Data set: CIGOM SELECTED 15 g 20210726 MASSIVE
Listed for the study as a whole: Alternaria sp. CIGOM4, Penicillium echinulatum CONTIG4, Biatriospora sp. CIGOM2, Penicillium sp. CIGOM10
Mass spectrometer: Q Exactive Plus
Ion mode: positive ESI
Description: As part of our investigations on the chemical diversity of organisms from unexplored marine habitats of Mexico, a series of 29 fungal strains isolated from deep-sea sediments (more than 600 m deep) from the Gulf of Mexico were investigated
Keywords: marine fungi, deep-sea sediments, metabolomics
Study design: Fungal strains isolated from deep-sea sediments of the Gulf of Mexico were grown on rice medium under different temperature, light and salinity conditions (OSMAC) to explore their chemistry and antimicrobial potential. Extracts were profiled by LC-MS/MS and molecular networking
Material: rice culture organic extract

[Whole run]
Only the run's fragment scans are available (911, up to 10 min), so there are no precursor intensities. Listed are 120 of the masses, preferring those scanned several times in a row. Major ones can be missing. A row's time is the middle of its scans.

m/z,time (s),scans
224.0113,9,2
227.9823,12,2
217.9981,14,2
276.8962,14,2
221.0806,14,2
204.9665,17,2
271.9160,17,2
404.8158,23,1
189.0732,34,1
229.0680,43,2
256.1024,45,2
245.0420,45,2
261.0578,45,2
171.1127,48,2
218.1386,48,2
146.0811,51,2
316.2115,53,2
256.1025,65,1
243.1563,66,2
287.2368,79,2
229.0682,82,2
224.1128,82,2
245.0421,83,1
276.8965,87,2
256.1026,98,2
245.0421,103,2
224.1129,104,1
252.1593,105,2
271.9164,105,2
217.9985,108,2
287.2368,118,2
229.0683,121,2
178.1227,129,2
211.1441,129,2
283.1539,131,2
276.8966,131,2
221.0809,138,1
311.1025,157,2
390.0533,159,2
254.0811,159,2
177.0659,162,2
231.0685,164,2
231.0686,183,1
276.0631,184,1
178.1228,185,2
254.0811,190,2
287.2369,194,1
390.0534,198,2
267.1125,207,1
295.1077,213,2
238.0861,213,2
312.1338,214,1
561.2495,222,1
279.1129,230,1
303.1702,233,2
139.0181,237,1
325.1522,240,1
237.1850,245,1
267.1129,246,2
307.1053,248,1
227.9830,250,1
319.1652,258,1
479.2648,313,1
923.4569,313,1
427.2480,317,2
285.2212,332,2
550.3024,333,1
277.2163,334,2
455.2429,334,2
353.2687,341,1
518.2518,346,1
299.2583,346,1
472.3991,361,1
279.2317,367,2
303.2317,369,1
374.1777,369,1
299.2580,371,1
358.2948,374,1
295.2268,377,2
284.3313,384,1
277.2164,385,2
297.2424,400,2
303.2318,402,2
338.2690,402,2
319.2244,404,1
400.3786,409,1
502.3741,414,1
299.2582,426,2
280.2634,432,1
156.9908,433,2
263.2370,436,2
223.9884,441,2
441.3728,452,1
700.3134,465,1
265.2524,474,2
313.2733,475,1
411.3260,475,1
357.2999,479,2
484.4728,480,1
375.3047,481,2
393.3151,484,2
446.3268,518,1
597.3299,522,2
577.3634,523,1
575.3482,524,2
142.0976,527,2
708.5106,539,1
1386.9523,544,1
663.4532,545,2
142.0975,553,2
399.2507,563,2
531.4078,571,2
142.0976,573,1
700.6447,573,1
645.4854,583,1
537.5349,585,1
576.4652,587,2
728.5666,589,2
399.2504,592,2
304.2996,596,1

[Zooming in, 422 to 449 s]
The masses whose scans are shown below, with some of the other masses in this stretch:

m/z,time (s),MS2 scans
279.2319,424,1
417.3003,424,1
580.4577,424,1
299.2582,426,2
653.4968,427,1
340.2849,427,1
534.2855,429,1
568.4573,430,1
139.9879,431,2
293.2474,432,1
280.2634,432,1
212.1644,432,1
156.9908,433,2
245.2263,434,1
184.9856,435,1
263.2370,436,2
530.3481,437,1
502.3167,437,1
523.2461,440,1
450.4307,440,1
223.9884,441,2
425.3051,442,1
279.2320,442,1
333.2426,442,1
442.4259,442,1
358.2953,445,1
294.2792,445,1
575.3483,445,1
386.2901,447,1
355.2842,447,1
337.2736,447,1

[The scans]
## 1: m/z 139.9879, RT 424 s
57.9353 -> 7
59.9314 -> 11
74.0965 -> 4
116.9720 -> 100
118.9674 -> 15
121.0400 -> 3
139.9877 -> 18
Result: Likely inorganic or metal-containing ion.

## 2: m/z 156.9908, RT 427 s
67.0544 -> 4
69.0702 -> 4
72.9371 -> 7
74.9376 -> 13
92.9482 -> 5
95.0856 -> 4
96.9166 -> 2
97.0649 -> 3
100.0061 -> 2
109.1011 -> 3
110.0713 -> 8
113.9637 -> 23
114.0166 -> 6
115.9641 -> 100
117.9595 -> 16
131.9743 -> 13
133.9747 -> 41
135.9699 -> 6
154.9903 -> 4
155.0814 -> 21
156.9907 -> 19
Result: No confident match or formula.

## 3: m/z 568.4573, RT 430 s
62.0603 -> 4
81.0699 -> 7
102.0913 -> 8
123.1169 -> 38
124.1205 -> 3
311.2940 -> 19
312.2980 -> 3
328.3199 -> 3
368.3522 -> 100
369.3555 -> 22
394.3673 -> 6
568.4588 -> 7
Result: C33H62NO6+; most likely C33H61NO6 as [M+H]+. No structure assigned.
Ranked candidates for C33H61NO6 [M+H]+: CCCCCCCCCCCCCCCCCC(=O)OCCN1C(C)(C)CC(OC(=O)CCC(=O)O)CC1(C)C (in silico), p=0.22; none of these, p=0.78
Peak assignments: 81.0699 C6H9+; 102.0913 C5H12NO+; 123.1169 C9H15+; 311.2940 C20H39O2+; 368.3522 C23H46NO2+; 394.3673 C25H48NO2+ (loss of C8H14O4); 568.4588 C33H62NO6+ (precursor)

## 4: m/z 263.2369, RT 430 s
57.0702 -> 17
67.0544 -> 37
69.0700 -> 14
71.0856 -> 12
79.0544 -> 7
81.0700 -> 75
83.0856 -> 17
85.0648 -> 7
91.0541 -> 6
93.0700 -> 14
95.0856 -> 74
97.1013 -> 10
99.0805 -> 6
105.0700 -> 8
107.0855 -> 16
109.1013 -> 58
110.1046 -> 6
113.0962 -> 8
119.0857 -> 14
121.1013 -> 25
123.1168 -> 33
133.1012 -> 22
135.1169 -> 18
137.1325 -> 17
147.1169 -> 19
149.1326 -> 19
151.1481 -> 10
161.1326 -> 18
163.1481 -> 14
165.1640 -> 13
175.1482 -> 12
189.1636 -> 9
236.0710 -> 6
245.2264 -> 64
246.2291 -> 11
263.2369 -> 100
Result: Ion formula C18H31O+; adduct and structure open. Likely class: Fatty Acyls.
Peak assignments: 57.0702 C4H9+; 67.0544 C5H7+ (loss of C13H24O); 69.0700 C5H9+ (loss of C13H22O); 71.0856 C5H11+ (loss of C13H20O); 79.0544 C6H7+ (loss of C12H24O); 81.0700 C6H9+ (loss of C12H22O); 83.0856 C6H11+ (loss of C12H20O); 85.0648 C5H9O+ (loss of C13H22); 91.0541 C7H7+ (loss of C11H24O); 93.0700 C7H9+ (loss of C11H22O); 95.0856 C7H11+ (loss of C11H20O); 97.1013 C7H13+ (loss of C11H18O); 99.0805 C6H11O+ (loss of C12H20); 105.0700 C8H9+ (loss of C10H22O); 107.0855 C8H11+ (loss of C10H20O); 109.1013 C8H13+ (loss of C10H18O); 113.0962 C7H13O+ (loss of C11H18); 119.0857 C9H11+ (loss of C9H20O); 121.1013 C9H13+ (loss of C9H18O); 123.1168 C9H15+ (loss of C9H16O); 133.1012 C10H13+ (loss of C8H18O); 135.1169 C10H15+ (loss of C8H16O); 137.1325 C10H17+ (loss of C8H14O); 147.1169 C11H15+ (loss of C7H16O); 149.1326 C11H17+ (loss of C7H14O); 151.1481 C11H19+ (loss of C7H12O); 161.1326 C12H17+ (loss of C6H14O); 163.1481 C12H19+ (loss of C6H12O); 165.1640 C12H21+ (loss of C6H10O); 175.1482 C13H19+ (loss of C5H12O); 189.1636 C14H21+ (loss of C4H10O); 245.2264 C18H29+ (loss of H2O); 263.2369 C18H31O+ (precursor)

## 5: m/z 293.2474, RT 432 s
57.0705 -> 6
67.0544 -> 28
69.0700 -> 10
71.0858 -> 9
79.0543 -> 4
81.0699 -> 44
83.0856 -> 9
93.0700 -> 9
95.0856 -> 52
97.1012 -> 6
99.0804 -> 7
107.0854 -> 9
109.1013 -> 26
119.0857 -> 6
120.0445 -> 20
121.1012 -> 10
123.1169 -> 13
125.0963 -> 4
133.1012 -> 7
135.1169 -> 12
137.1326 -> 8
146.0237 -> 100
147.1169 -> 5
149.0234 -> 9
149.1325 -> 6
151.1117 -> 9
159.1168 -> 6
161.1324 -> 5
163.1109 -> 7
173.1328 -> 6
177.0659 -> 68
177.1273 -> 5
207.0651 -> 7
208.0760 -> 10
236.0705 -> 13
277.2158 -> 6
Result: Low-mass fragments fit 161.1324 C12H17+, 151.1117 C10H15O+, 149.1325 C11H17+, 147.1169 C11H15+, 137.1326 C10H17+, 135.1169 C10H15+, 133.1012 C10H13+, 123.1169 C9H15+, 121.1012 C9H13+, 119.0857 C9H11+, 109.1013 C8H13+, 107.0854 C8H11+, 99.0804 C6H11O+, 97.1012 C7H13+, 95.0856 C7H11+, 93.0700 C7H9+, 83.0856 C6H11+, 81.0699 C6H9+, 71.0858 C5H11+, 69.0700 C5H9+, 67.0544 C5H7+, 57.0705 C4H9+.

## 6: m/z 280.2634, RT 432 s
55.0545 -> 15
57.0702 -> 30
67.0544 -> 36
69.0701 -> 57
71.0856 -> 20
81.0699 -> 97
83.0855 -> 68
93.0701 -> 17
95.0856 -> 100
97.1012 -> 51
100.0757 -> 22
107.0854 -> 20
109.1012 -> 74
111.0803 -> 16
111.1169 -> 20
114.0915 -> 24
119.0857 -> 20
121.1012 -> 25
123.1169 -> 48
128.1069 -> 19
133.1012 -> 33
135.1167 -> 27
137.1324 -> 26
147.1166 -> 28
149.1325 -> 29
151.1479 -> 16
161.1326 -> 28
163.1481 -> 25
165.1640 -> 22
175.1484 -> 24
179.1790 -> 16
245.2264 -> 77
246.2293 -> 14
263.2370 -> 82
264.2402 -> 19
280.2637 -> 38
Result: Ion formula C18H34NO+; adduct and structure open.
Peak assignments: 55.0545 C4H7+; 57.0702 C4H9+; 67.0544 C5H7+; 69.0701 C5H9+; 71.0856 C5H11+; 81.0699 C6H9+ (loss of C12H25NO); 83.0855 C6H11+ (loss of C12H23NO); 93.0701 C7H9+ (loss of C11H25NO); 95.0856 C7H11+ (loss of C11H23NO); 97.1012 C7H13+ (loss of C11H21NO); 100.0757 C5H10NO+ (loss of C13H24); 107.0854 C8H11+ (loss of C10H23NO); 109.1012 C8H13+ (loss of C10H21NO); 111.0803 C7H11O+ (loss of C11H23N); 111.1169 C8H15+ (loss of C10H19NO); 114.0915 C6H12NO+ (loss of C12H22); 119.0857 C9H11+; 121.1012 C9H13+ (loss of C9H21NO); 123.1169 C9H15+ (loss of C9H19NO); 128.1069 C7H14NO+ (loss of C11H20); 133.1012 C10H13+; 135.1167 C10H15+ (loss of C8H19NO); 137.1324 C10H17+ (loss of C8H17NO); 147.1166 C11H15+; 149.1325 C11H17+ (loss of C7H17NO); 151.1479 C11H19+ (loss of C7H15NO); 163.1481 C12H19+ (loss of C6H15NO); 165.1640 C12H21+ (loss of C6H13NO); 179.1790 C13H23+ (loss of C5H11NO); 245.2264 C18H29+ (loss of H2O + NH3); 263.2370 C18H31O+ (loss of NH3); 280.2637 C18H34NO+ (precursor)

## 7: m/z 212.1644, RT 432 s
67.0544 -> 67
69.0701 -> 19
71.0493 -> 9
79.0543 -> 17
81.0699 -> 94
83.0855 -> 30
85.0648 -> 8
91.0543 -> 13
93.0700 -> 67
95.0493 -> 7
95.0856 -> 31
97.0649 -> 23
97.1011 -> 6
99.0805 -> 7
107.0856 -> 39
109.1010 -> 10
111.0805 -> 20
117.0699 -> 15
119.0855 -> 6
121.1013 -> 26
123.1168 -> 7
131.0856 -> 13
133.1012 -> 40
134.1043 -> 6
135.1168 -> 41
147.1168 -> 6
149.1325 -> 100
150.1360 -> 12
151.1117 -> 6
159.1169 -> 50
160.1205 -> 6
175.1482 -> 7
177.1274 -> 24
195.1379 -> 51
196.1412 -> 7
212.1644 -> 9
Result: Ion formula C12H22NO2+; adduct and structure open.
Peak assignments: 67.0544 C5H7+ (loss of C7H15NO2); 69.0701 C5H9+ (loss of C7H13NO2); 71.0493 C4H7O+ (loss of C8H15NO); 79.0543 C6H7+ (loss of C6H15NO2); 81.0699 C6H9+ (loss of C6H13NO2); 83.0855 C6H11+ (loss of C6H11NO2); 85.0648 C5H9O+ (loss of C7H13NO); 91.0543 C7H7+; 93.0700 C7H9+ (loss of C5H13NO2); 95.0493 C6H7O+ (loss of C6H15NO); 95.0856 C7H11+ (loss of C5H11NO2); 97.0649 C6H9O+ (loss of C6H13NO); 97.1011 C7H13+ (loss of C5H9NO2); 99.0805 C6H11O+ (loss of C6H11NO); 107.0856 C8H11+ (loss of C4H11NO2); 109.1010 C8H13+ (loss of C4H9NO2); 111.0805 C7H11O+ (loss of C5H11NO); 117.0699 C9H9+; 119.0855 C9H11+; 121.1013 C9H13+ (loss of C3H9NO2); 123.1168 C9H15+ (loss of C3H7NO2); 131.0856 C10H11+; 133.1012 C10H13+; 135.1168 C10H15+ (loss of C2H7NO2); 147.1168 C11H15+; 149.1325 C11H17+ (loss of CH5NO2); 151.1117 C10H15O+ (loss of C2H7NO); 159.1169 C12H15+ (loss of 2 H2O + NH3); 177.1274 C12H17O+ (loss of H2O + NH3); 195.1379 C12H19O2+ (loss of NH3); 212.1644 C12H22NO2+ (precursor)

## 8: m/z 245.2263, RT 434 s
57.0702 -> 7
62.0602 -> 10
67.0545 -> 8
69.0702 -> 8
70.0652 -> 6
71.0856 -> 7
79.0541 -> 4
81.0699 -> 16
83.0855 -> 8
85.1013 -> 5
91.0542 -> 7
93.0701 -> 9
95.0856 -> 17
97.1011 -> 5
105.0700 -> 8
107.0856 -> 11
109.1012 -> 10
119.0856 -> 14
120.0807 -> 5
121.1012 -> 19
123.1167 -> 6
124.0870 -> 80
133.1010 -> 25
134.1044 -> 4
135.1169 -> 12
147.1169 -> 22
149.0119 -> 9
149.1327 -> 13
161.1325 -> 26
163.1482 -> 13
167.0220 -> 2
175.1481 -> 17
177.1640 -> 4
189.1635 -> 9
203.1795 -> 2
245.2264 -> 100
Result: Ion formula C18H29+; adduct and structure open.
Ranked candidates for C18H30O [M+H-H2O]+: octadeca-7,9,12,15-tetraen-6-ol, CCC=CCC=CCC=CC=CC(O)CCCCC, p=0.05; none of these, p=0.95
Peak assignments: 57.0702 C4H9+ (loss of C14H20); 67.0545 C5H7+ (loss of C13H22); 69.0702 C5H9+ (loss of C13H20); 71.0856 C5H11+ (loss of C13H18); 79.0541 C6H7+ (loss of C12H22); 81.0699 C6H9+ (loss of C12H20); 83.0855 C6H11+ (loss of C12H18); 85.1013 C6H13+ (loss of C12H16); 91.0542 C7H7+ (loss of C11H22); 93.0701 C7H9+ (loss of C11H20); 95.0856 C7H11+ (loss of C11H18); 97.1011 C7H13+ (loss of C11H16); 105.0700 C8H9+ (loss of C10H20); 107.0856 C8H11+ (loss of C10H18); 109.1012 C8H13+ (loss of C10H16); 119.0856 C9H11+ (loss of C9H18); 121.1012 C9H13+ (loss of C9H16); 123.1167 C9H15+ (loss of C9H14); 133.1010 C10H13+ (loss of C8H16); 135.1169 C10H15+ (loss of C8H14); 147.1169 C11H15+ (loss of C7H14); 149.1327 C11H17+ (loss of C7H12); 161.1325 C12H17+ (loss of C6H12); 163.1482 C12H19+ (loss of C6H10); 175.1481 C13H19+ (loss of C5H10); 177.1640 C13H21+ (loss of C5H8); 189.1635 C14H21+ (loss of C4H8); 245.2264 C18H29+ (precursor)

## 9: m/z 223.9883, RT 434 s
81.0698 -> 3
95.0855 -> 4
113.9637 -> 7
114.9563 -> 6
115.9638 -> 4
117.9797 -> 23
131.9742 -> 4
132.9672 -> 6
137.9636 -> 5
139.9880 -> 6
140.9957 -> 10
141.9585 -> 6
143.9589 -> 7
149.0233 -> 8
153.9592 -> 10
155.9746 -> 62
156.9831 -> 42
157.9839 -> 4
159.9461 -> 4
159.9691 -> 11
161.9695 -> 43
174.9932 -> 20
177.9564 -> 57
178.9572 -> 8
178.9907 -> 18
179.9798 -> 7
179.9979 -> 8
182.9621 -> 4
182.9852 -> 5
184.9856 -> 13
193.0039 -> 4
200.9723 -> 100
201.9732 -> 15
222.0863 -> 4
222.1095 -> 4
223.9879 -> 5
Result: Likely inorganic or metal-containing ion.

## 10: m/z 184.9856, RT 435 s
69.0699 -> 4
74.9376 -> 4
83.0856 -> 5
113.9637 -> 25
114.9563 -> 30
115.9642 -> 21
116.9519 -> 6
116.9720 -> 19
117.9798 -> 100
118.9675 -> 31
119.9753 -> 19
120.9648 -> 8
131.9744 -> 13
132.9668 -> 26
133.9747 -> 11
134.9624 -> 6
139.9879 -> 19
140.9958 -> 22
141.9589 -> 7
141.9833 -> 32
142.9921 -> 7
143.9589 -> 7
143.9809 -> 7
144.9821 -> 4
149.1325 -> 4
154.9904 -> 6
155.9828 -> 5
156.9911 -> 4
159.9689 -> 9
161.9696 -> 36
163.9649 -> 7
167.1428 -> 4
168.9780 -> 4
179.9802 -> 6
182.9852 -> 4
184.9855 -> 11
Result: Likely inorganic or metal-containing ion.

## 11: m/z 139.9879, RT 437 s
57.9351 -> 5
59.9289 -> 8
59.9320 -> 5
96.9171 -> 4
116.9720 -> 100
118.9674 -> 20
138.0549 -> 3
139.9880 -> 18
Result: Likely inorganic or metal-containing ion.

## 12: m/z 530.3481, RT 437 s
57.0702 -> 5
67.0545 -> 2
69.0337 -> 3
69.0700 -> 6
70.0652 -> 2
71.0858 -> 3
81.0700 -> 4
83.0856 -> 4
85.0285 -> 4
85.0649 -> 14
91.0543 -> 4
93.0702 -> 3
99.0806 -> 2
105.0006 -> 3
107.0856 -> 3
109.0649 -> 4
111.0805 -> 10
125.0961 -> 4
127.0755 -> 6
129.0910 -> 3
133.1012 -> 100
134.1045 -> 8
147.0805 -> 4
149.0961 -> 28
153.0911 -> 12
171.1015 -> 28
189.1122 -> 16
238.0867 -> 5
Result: C31H48NO6+; most likely C31H44O6 as [M+NH4]+. No structure assigned. Likely class: Benzene and substituted derivatives.
Peak assignments: 57.0702 C4H9+; 69.0700 C5H9+; 85.0649 C5H9O+; 109.0649 C7H9O+; 111.0805 C7H11O+; 127.0755 C7H11O2+; 133.1012 C10H13+; 149.0961 C10H13O+; 153.0911 C9H13O2+; 171.1015 C9H15O3+; 189.1122 C9H17O4+; 238.0867 C15H12NO2+

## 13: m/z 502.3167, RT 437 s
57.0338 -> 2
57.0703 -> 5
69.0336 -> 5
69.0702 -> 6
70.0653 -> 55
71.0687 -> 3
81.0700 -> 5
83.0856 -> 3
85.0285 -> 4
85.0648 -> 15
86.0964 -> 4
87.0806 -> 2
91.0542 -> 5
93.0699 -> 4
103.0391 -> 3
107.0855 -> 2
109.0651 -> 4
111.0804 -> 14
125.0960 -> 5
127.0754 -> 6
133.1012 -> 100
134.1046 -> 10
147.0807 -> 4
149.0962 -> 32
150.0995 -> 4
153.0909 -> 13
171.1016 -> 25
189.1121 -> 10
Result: Ion formula C29H44NO6+; adduct and structure open.
Peak assignments: 57.0703 C4H9+; 69.0336 C4H5O+; 69.0702 C5H9+; 81.0700 C6H9+; 85.0648 C5H9O+; 91.0542 C7H7+; 109.0651 C7H9O+; 111.0804 C7H11O+; 125.0960 C8H13O+; 127.0754 C7H11O2+; 133.1012 C10H13+; 149.0962 C10H13O+; 153.0909 C9H13O2+; 171.1016 C9H15O3+; 189.1121 C9H17O4+

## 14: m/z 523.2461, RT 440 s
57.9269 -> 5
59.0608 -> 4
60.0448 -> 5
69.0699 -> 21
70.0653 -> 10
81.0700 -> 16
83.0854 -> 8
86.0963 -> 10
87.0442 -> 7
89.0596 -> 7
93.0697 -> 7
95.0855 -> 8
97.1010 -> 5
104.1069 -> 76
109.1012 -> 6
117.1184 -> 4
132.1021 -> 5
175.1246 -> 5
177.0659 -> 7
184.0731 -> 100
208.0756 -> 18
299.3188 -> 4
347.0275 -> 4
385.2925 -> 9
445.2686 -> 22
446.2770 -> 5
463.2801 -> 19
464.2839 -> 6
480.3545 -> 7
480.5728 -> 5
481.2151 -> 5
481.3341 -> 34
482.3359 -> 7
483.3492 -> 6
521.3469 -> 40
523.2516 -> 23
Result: Low-mass fragments fit 132.1021 C6H14NO2+, 109.1012 C8H13+, 104.1069 C5H14NO+, 95.0855 C7H11+, 93.0697 C7H9+, 89.0596 C4H9O2+, 87.0442 C4H7O2+, 86.0963 C5H12N+, 83.0854 C6H11+, 81.0700 C6H9+, 70.0653 C4H8N+, 69.0699 C5H9+, 60.0448 C2H6NO+. Commonly read as 104.1069 (choline), though other structures fit.

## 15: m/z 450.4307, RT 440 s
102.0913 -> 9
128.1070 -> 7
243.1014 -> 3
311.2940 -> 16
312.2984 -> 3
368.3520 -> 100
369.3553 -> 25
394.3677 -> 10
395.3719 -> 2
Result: Ion formula C29H56NO2+; adduct and structure open.
Peak assignments: 102.0913 C5H12NO+; 128.1070 C7H14NO+; 311.2940 C20H39O2+ (loss of C9H17N); 368.3520 C23H46NO2+ (loss of C6H10); 394.3677 C25H48NO2+ (loss of C4H8)

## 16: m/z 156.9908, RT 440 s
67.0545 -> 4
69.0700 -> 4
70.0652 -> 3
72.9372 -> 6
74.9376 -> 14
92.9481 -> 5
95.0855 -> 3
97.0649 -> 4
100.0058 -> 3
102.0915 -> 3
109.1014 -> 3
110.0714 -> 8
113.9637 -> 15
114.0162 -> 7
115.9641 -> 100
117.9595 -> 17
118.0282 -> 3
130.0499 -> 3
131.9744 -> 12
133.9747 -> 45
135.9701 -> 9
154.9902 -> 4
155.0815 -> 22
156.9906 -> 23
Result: No confident match or formula.

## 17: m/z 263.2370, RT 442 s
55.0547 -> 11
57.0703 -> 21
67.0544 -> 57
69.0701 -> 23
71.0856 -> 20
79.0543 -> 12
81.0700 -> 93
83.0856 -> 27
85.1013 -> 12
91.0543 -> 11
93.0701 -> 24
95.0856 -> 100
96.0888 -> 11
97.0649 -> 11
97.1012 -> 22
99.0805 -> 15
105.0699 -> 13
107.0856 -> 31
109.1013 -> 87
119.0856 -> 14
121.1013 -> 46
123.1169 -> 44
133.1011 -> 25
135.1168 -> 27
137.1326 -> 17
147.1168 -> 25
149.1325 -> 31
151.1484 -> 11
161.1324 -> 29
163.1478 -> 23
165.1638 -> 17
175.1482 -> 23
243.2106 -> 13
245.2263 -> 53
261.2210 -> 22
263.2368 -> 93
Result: Ion formula C18H31O+; adduct and structure open. Likely class: Fatty Acyls.
Peak assignments: 55.0547 C4H7+; 57.0703 C4H9+; 67.0544 C5H7+ (loss of C13H24O); 69.0701 C5H9+ (loss of C13H22O); 71.0856 C5H11+ (loss of C13H20O); 79.0543 C6H7+ (loss of C12H24O); 81.0700 C6H9+ (loss of C12H22O); 83.0856 C6H11+ (loss of C12H20O); 85.1013 C6H13+ (loss of C12H18O); 91.0543 C7H7+ (loss of C11H24O); 93.0701 C7H9+ (loss of C11H22O); 95.0856 C7H11+ (loss of C11H20O); 97.0649 C6H9O+ (loss of C12H22); 97.1012 C7H13+ (loss of C11H18O); 99.0805 C6H11O+ (loss of C12H20); 105.0699 C8H9+ (loss of C10H22O); 107.0856 C8H11+ (loss of C10H20O); 109.1013 C8H13+ (loss of C10H18O); 119.0856 C9H11+ (loss of C9H20O); 121.1013 C9H13+ (loss of C9H18O); 123.1169 C9H15+ (loss of C9H16O); 133.1011 C10H13+ (loss of C8H18O); 135.1168 C10H15+ (loss of C8H16O); 137.1326 C10H17+ (loss of C8H14O); 147.1168 C11H15+ (loss of C7H16O); 149.1325 C11H17+ (loss of C7H14O); 151.1484 C11H19+ (loss of C7H12O); 161.1324 C12H17+ (loss of C6H14O); 163.1478 C12H19+ (loss of C6H12O); 165.1638 C12H21+ (loss of C6H10O); 175.1482 C13H19+ (loss of C5H12O); 245.2263 C18H29+ (loss of H2O); 263.2368 C18H31O+ (precursor)

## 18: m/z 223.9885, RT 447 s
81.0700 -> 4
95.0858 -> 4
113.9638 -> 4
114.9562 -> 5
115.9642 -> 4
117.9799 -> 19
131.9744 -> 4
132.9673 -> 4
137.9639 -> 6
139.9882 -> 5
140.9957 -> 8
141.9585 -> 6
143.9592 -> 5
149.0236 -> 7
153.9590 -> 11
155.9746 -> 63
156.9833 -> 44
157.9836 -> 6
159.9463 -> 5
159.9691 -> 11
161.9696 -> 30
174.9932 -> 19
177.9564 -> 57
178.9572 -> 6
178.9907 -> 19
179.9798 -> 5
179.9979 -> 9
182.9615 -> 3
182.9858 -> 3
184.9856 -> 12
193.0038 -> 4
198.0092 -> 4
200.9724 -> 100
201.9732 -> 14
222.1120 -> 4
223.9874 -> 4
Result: Likely inorganic or metal-containing ion.

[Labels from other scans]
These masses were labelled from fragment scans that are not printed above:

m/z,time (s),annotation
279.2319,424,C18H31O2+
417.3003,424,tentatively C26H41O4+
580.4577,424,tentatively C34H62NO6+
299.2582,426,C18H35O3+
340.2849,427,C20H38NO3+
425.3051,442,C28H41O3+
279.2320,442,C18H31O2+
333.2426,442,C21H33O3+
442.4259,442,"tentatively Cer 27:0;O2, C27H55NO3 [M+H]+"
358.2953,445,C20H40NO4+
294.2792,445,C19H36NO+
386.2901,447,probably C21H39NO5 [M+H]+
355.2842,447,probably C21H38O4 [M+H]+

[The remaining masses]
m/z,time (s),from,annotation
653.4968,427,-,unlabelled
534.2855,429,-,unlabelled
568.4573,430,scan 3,probably C33H61NO6 [M+H]+
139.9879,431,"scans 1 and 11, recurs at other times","probably an inorganic or metal-containing ion (perhaps background, or a peak's tail)"
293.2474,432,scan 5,unlabelled
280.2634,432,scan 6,C18H34NO+
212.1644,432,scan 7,C12H22NO2+
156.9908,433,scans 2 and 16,unlabelled
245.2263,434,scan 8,C18H29+
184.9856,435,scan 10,probably an inorganic or metal-containing ion
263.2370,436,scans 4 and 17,C18H31O+
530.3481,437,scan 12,probably C31H44O6 [M+NH4]+
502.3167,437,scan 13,C29H44NO6+
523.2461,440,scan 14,unlabelled
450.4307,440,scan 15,C29H56NO2+
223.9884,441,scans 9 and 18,probably an inorganic or metal-containing ion
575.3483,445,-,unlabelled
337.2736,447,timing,probably [M+H-H2O]+ of the molecule that gives 355.2842 (C21H38O4)

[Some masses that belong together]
- At 447 s, 2 masses probably come from one molecule, C21H38O4: 355.2842 [M+H]+ and 337.2736 [M+H-H2O]+.